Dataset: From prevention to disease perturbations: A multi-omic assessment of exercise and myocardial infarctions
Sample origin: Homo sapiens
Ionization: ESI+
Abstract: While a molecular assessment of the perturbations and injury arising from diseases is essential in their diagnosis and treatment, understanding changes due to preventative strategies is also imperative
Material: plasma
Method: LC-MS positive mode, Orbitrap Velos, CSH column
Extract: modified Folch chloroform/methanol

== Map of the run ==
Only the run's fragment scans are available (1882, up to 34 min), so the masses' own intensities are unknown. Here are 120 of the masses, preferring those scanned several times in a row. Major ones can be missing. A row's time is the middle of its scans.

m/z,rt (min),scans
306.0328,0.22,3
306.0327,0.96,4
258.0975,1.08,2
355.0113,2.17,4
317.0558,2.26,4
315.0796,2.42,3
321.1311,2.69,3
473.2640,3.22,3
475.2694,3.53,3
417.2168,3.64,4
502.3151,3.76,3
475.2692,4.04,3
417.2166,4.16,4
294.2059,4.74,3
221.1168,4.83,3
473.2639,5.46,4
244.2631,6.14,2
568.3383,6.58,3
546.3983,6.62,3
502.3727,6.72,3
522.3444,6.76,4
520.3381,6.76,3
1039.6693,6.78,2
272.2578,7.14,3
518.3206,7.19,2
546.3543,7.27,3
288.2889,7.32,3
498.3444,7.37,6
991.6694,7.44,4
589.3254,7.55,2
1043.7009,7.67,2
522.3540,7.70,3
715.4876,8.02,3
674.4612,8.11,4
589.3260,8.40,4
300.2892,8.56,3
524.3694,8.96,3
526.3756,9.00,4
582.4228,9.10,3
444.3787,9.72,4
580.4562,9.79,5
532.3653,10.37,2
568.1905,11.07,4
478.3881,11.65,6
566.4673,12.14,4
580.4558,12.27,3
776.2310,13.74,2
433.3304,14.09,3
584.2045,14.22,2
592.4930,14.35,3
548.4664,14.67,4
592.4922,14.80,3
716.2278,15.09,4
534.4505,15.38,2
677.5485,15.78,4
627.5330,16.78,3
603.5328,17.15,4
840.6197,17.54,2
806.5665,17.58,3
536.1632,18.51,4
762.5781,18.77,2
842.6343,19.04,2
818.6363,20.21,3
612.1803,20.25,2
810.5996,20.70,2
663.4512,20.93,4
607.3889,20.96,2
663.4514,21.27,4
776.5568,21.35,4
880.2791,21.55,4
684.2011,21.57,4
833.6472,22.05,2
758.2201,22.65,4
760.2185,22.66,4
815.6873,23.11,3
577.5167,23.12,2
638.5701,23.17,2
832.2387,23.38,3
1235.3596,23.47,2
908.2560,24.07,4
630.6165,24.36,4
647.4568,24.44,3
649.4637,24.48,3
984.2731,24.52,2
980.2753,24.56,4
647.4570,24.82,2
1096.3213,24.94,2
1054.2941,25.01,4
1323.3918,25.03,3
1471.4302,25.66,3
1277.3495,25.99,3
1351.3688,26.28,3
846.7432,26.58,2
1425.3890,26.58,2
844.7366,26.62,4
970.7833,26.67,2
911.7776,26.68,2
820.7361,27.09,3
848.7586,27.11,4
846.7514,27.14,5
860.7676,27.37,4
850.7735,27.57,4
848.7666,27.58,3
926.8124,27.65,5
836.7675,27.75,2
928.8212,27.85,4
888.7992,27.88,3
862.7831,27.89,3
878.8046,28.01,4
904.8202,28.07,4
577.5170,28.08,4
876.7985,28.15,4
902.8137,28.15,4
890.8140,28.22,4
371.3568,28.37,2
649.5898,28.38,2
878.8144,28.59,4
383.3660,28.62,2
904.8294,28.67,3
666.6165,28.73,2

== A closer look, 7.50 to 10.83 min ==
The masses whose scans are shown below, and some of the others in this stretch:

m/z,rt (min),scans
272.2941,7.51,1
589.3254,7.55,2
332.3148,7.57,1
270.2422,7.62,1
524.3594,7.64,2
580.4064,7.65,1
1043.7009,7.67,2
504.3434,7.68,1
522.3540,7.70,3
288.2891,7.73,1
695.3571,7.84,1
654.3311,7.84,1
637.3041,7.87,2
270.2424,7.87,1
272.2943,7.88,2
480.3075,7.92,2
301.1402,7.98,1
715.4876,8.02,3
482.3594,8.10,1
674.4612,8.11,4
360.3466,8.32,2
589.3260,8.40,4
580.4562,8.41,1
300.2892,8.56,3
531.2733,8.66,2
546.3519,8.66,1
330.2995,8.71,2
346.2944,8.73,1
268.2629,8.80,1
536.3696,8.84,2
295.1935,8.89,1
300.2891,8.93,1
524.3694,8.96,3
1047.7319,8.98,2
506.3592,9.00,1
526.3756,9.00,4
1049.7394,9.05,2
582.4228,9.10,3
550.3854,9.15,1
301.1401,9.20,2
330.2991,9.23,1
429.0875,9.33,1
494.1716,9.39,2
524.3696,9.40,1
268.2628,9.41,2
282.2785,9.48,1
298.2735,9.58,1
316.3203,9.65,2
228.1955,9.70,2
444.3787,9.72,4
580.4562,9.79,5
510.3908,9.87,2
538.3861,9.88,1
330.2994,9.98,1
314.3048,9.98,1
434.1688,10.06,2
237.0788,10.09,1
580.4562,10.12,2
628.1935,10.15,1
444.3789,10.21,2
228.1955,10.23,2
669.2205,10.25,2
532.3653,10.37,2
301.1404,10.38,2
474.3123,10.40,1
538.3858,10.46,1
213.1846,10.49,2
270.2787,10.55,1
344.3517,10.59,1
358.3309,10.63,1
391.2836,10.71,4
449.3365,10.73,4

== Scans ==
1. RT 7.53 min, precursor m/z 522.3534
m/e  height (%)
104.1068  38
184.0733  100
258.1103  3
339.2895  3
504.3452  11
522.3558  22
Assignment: Level 3: LPC 18:1 | C26H52NO7P | [M+H]+.
Assigned peaks: 522.3558: precursor | 504.3452: C26H51NO6P+ (H2O lost) | 184.0733: C5H15NO4P+ | 104.1068: C5H14NO+

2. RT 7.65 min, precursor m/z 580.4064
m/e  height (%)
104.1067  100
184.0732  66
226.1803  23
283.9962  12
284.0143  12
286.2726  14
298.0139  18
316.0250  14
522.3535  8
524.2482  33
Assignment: Best ion formula, uncertain: C28H59N3O7P+. A better scan would help confirm this. Confidence 0.72.
Assigned peaks: 522.3535: C26H53NO7P+ (C2H6N2 lost) | 286.2726: C17H36NO2+ | 226.1803: C13H24NO2+ | 184.0732: C5H15NO4P+ | 104.1067: C5H14NO+

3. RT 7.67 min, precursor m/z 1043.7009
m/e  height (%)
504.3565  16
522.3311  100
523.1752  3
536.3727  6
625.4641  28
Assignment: Appears at about the same time as scan 1, and together they fit one molecule, C26H52NO7P, as [M+H]+ there and [2M+H]+ here. The ion is then C52H105N2O14P2+.

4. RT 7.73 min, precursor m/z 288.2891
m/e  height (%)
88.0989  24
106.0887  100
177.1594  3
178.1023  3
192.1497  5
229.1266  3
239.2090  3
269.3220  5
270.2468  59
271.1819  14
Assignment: Best ion formula, uncertain: C17H38NO2+.

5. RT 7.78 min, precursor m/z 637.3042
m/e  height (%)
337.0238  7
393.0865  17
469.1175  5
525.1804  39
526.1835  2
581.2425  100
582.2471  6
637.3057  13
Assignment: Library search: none. Formula candidates: C27H50NaO15+, score 0.27. Mass differences fit C4H8 to 581.2425.

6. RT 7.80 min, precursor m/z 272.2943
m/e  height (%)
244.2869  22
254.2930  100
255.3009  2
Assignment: Best ion formula, uncertain: C17H38NO+. A better scan would help confirm this.

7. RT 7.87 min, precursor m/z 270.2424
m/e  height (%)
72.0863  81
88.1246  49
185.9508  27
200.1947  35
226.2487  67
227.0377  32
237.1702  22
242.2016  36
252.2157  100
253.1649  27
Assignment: Best ion formula, uncertain: C16H32NO2+.

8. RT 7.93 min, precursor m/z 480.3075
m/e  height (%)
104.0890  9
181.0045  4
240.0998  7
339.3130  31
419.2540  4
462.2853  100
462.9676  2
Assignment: Best ion formula, uncertain: C23H47NO7P+. A better scan would help confirm this. Some main peaks are unassigned, so the spectrum may be mixed.

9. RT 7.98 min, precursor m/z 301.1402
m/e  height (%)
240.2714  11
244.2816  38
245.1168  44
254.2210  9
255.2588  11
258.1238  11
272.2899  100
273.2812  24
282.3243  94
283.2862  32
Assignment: Best ion formula, uncertain: C16H22NaO4+.

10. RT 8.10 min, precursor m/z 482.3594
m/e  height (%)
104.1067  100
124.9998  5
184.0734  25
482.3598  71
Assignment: Probably LPC O-16:0, C24H52NO6P, as [M+H]+. Confidence 0.84.
Assigned peaks: 482.3598: precursor | 184.0734: C5H15NO4P+ | 124.9998: C2H6O4P+ | 104.1067: C5H14NO+

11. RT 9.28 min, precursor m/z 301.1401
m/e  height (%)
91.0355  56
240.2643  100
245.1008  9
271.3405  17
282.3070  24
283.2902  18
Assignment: Best ion formula, uncertain: C16H22NaO4+. A better scan would help confirm this.

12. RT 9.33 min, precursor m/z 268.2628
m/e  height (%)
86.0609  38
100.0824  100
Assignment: Best ion formula, uncertain: C17H34NO+. Some main peaks are unassigned, so the spectrum may be mixed.

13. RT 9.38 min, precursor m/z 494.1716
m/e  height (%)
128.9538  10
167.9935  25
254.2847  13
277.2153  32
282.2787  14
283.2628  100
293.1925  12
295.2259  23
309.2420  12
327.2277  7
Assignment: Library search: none. No formula scored well.

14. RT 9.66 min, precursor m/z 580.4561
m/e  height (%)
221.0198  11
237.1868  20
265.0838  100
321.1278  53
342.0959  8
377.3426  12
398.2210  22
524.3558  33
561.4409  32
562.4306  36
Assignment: Best ion formula, uncertain: C34H62NO6+. A better scan would help confirm this.

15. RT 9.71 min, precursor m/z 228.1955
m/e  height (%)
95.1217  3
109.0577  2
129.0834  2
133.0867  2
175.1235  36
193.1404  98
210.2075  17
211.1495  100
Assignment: Best ion formula, uncertain: C13H26NO2+. A better scan would help confirm this. Some main peaks are unassigned, so the spectrum may be mixed.

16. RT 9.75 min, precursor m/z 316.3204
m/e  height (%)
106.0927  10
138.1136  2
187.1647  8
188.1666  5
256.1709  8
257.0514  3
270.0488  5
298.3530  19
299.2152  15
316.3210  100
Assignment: Best ion formula, uncertain: C19H42NO2+.

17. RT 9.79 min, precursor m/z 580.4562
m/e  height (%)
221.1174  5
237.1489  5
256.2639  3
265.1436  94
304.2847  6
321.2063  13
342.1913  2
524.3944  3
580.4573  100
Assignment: Best ion formula, uncertain: C34H62NO6+. A better scan would help confirm this. Confidence 0.66.
Assigned peaks: 580.4573: precursor | 321.2063: C19H29O4+ | 304.2847: C17H38NO3+ | 265.1436: C15H21O4+ | 237.1489: C14H21O3+ | 221.1174: C13H17O3+

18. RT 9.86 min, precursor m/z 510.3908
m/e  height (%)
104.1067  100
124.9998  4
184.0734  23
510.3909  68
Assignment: Probably LPC O-18:0, C26H56NO6P, as [M+H]+. Confidence 0.75.
Assigned peaks: 510.3909: precursor | 184.0734: C5H15NO4P+ | 104.1067: C5H14NO+

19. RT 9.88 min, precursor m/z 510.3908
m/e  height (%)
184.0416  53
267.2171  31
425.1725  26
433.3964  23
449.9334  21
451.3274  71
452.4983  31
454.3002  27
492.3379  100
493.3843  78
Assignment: Best ion formula, uncertain: C26H57NO6P+. Some main peaks are unassigned, so the spectrum may be mixed.

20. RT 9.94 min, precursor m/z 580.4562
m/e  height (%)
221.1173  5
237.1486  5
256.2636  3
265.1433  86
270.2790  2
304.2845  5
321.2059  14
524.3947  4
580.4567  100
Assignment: Best ion formula, uncertain: C34H62NO6+. A better scan would help confirm this. Confidence 0.69.
Assigned peaks: 580.4567: precursor | 524.3947: C30H54NO6+ (C4H8 lost) | 321.2059: C19H29O4+ | 304.2845: C17H38NO3+ | 265.1433: C15H21O4+ | 237.1486: C14H21O3+ | 221.1173: C13H17O3+

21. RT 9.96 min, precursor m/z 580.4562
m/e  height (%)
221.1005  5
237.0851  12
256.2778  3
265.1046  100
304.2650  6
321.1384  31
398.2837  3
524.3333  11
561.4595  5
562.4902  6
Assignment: Best ion formula, uncertain: C34H62NO6+. A better scan would help confirm this.

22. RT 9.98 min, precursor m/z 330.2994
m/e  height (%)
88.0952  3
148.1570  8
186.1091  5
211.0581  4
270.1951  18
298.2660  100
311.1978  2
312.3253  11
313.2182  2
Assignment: Best ion formula, uncertain: C19H40NO3+. A better scan would help confirm this. Some main peaks are unassigned, so the spectrum may be mixed.

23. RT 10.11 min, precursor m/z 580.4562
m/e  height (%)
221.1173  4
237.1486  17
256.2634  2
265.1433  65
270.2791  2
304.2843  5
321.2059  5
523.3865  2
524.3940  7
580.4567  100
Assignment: Best ion formula, uncertain: C34H62NO6+. A better scan would help confirm this. Confidence 0.68.
Assigned peaks: 580.4567: precursor | 524.3940: C30H54NO6+ (C4H8 lost) | 321.2059: C19H29O4+ | 304.2843: C17H38NO3+ | 265.1433: C15H21O4+ | 237.1486: C14H21O3+ | 221.1173: C13H17O3+

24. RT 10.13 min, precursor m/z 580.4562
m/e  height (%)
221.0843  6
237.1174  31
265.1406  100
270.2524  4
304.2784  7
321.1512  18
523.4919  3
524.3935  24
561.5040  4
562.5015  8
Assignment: Best ion formula, uncertain: C34H62NO6+. A better scan would help confirm this. Some main peaks are unassigned, so the spectrum may be mixed.

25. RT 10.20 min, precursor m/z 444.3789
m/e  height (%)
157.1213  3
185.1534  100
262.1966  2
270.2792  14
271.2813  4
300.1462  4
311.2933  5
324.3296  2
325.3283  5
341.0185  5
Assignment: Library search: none. Formula candidates: C24H50N3O4+, score 0.24.

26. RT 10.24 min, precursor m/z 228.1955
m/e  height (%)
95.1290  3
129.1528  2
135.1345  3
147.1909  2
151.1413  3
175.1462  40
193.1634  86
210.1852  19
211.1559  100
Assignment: Ion formula C13H26NO2+; adduct and structure open. A better scan would help confirm this. Some main peaks are unassigned, so the spectrum may be mixed.

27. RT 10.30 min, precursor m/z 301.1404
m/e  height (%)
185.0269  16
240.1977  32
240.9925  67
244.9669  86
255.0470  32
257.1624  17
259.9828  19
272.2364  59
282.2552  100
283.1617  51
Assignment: Best ion formula, uncertain: C16H22NaO4+.

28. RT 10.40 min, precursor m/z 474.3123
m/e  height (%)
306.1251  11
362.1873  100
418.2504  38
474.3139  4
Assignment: Best ion formula, uncertain: C28H45NO3P+. Confidence 0.72.
Structure candidates for C28H44NO3P [M+H]+, most likely first: CC(C)(C)c1ccc(OP(N)(=O)Oc2ccc(C(C)(C)C)cc2C(C)(C)C)c(C(C)(C)C)c1 (in silico) 18% | none of these 82%
Assigned peaks: 474.3139: precursor | 418.2504: C24H37NO3P+ (C4H8 lost) | 362.1873: C20H29NO3P+ | 306.1251: C16H21NO3P+

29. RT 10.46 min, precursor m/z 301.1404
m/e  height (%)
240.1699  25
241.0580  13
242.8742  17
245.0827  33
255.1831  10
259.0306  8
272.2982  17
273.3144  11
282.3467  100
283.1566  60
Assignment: Best ion formula, uncertain: C16H22NaO4+.

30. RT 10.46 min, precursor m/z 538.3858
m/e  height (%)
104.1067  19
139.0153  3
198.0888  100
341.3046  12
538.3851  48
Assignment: Ion C27H57NO7P+, likely [M+H]+ of C27H56NO7P; structure open. Confidence 0.87.
Structure candidates, most likely first: CCCCCCCCCCCCCCCCOCC(COP(=O)([O-])OCCC[N+](C)(C)C)OC(C)=O as [M+H]+ 7% | CCCCCCCCCCCCCCCCOCC(COP(=O)(OC)OCC[N+](C)(C)C)OC(C)=O as [M]+ 4% | CCCCCCCCCCCCCCCCCC(=O)OCC(O)COP(=O)([O-])OCCC[N+](C)(C)C as [M+H]+ 4% | none of these 85%
Assigned peaks: 538.3851: precursor | 341.3046: C21H41O3+ | 198.0888: C6H17NO4P+ | 104.1067: C5H14NO+

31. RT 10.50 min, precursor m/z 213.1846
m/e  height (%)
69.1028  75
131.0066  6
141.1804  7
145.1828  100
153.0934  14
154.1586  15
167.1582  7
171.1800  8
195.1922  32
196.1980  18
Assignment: Ion formula C13H25O2+; adduct and structure open. A better scan would help confirm this. Some main peaks are unassigned, so the spectrum may be mixed.

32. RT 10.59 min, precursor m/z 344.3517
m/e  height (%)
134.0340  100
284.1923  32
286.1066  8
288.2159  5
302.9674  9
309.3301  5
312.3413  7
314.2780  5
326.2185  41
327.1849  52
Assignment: Best ion formula, uncertain: C21H46NO2+. A better scan would help confirm this.

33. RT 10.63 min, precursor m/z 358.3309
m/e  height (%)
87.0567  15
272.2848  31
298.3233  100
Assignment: Best ion formula, uncertain: C21H44NO3+. Confidence 0.88.
Structure candidates for C21H40O3 [M+NH4]+, most likely first: 2-methoxyethyl (Z)-octadec-9-enoate, CCCCCCCCC=CCCCCCCCC(=O)OCCOC 9% | 3-hydroxypropyl (E)-octadec-9-enoate, CCCCCCCCC=CCCCCCCCC(=O)OCCCO 3% | none of these 88%

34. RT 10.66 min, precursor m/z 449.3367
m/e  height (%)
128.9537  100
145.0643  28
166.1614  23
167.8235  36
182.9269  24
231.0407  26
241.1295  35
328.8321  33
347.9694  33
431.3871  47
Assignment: Best ion formula, uncertain: C26H45N2O4+. A better scan would help confirm this.

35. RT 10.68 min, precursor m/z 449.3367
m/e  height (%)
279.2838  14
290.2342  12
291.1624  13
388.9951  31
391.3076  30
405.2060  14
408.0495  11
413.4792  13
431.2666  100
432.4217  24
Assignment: Best ion formula, uncertain: C26H45N2O4+. A better scan would help confirm this. Some main peaks are unassigned, so the spectrum may be mixed.

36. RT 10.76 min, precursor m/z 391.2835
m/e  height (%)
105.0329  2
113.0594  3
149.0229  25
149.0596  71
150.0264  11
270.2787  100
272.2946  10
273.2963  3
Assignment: Ion formula C24H39O4+; adduct and structure open. A better scan would help confirm this. Some main peaks are unassigned, so the spectrum may be mixed.

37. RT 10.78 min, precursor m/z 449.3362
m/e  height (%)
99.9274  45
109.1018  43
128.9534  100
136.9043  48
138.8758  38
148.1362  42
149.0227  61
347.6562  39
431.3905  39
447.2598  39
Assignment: Best ion formula, uncertain: C26H45N2O4+. A better scan would help confirm this.

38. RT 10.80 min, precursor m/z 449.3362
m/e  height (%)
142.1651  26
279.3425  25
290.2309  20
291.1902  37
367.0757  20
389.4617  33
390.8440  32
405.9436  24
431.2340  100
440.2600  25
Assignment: Best ion formula, uncertain: C26H45N2O4+. A better scan would help confirm this. Some main peaks are unassigned, so the spectrum may be mixed.

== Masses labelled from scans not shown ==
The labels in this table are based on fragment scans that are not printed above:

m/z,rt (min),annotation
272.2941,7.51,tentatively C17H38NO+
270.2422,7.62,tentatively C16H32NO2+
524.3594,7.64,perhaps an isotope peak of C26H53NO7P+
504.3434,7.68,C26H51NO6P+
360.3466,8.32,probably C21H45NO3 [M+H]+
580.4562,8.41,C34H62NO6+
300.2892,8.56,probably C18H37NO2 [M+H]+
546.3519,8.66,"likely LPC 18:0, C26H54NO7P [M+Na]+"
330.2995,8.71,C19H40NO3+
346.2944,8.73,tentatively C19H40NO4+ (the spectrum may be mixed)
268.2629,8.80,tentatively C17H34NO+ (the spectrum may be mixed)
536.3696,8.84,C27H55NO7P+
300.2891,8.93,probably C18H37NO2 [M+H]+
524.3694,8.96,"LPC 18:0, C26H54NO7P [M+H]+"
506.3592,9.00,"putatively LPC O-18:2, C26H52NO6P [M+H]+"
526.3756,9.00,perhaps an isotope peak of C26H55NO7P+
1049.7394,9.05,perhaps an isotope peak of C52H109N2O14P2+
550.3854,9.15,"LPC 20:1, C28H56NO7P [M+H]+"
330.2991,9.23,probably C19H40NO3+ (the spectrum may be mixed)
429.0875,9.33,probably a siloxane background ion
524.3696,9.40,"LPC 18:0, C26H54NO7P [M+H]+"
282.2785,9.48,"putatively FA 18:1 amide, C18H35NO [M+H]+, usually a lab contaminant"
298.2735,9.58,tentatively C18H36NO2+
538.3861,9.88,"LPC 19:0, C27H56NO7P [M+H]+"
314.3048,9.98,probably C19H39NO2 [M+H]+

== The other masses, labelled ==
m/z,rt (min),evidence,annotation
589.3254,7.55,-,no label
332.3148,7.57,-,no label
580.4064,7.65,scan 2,tentatively C28H59N3O7P+
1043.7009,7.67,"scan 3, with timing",probably [2M+H]+ of the molecule that gives 522.3540 (LPC 18:1)
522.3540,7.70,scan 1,"LPC 18:1, C26H52NO7P [M+H]+"
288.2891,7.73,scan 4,tentatively C17H38NO2+
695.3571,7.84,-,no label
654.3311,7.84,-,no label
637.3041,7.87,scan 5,no label
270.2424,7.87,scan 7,tentatively C16H32NO2+
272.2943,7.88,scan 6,tentatively C17H38NO+
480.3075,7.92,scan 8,tentatively C23H47NO7P+ (the spectrum may be mixed)
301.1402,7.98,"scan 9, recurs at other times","tentatively C16H22NaO4+ (perhaps background, or a peak's tail)"
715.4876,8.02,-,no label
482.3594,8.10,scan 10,"likely LPC O-16:0, C24H52NO6P [M+H]+"
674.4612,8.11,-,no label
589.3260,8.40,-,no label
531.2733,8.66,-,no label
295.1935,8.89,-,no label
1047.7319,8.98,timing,probably [2M+H]+ of the molecule that gives 524.3694 (LPC 18:0)
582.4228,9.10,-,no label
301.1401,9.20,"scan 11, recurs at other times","tentatively C16H22NaO4+ (perhaps background, or a peak's tail)"
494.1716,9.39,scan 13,no label
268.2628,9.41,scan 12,tentatively C17H34NO+ (the spectrum may be mixed)
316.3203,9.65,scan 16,tentatively C19H42NO2+
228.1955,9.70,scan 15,tentatively C13H26NO2+ (the spectrum may be mixed)
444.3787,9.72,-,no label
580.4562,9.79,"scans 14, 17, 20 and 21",tentatively C34H62NO6+
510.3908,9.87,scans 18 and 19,"likely LPC O-18:0, C26H56NO6P [M+H]+"
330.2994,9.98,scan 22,tentatively C19H40NO3+ (the spectrum may be mixed)
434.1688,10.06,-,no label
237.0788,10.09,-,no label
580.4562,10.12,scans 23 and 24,tentatively C34H62NO6+
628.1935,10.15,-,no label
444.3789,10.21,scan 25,no label
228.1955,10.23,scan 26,probably C13H26NO2+ (the spectrum may be mixed)
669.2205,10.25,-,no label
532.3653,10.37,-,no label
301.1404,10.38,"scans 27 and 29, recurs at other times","tentatively C16H22NaO4+ (perhaps background, or a peak's tail)"
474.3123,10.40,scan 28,tentatively C28H45NO3P+
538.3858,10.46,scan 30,probably C27H56NO7P [M+H]+
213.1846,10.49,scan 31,probably C13H25O2+ (the spectrum may be mixed)
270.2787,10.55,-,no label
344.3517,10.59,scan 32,tentatively C21H46NO2+
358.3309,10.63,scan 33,tentatively C21H44NO3+
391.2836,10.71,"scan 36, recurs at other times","probably C24H39O4+ (the spectrum may be mixed) (perhaps background, or a peak's tail)"
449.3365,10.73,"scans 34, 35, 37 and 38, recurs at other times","tentatively C26H45N2O4+ (perhaps background, or a peak's tail)"

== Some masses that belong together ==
- At 7.70 min, 2 masses probably come from one molecule, LPC 18:1 (C26H52NO7P): 522.3540 [M+H]+ and 1043.7009 [2M+H]+.
- At 8.96 min, 2 masses probably come from one molecule, LPC 18:0 (C26H54NO7P): 524.3694 [M+H]+ and 1047.7319 [2M+H]+.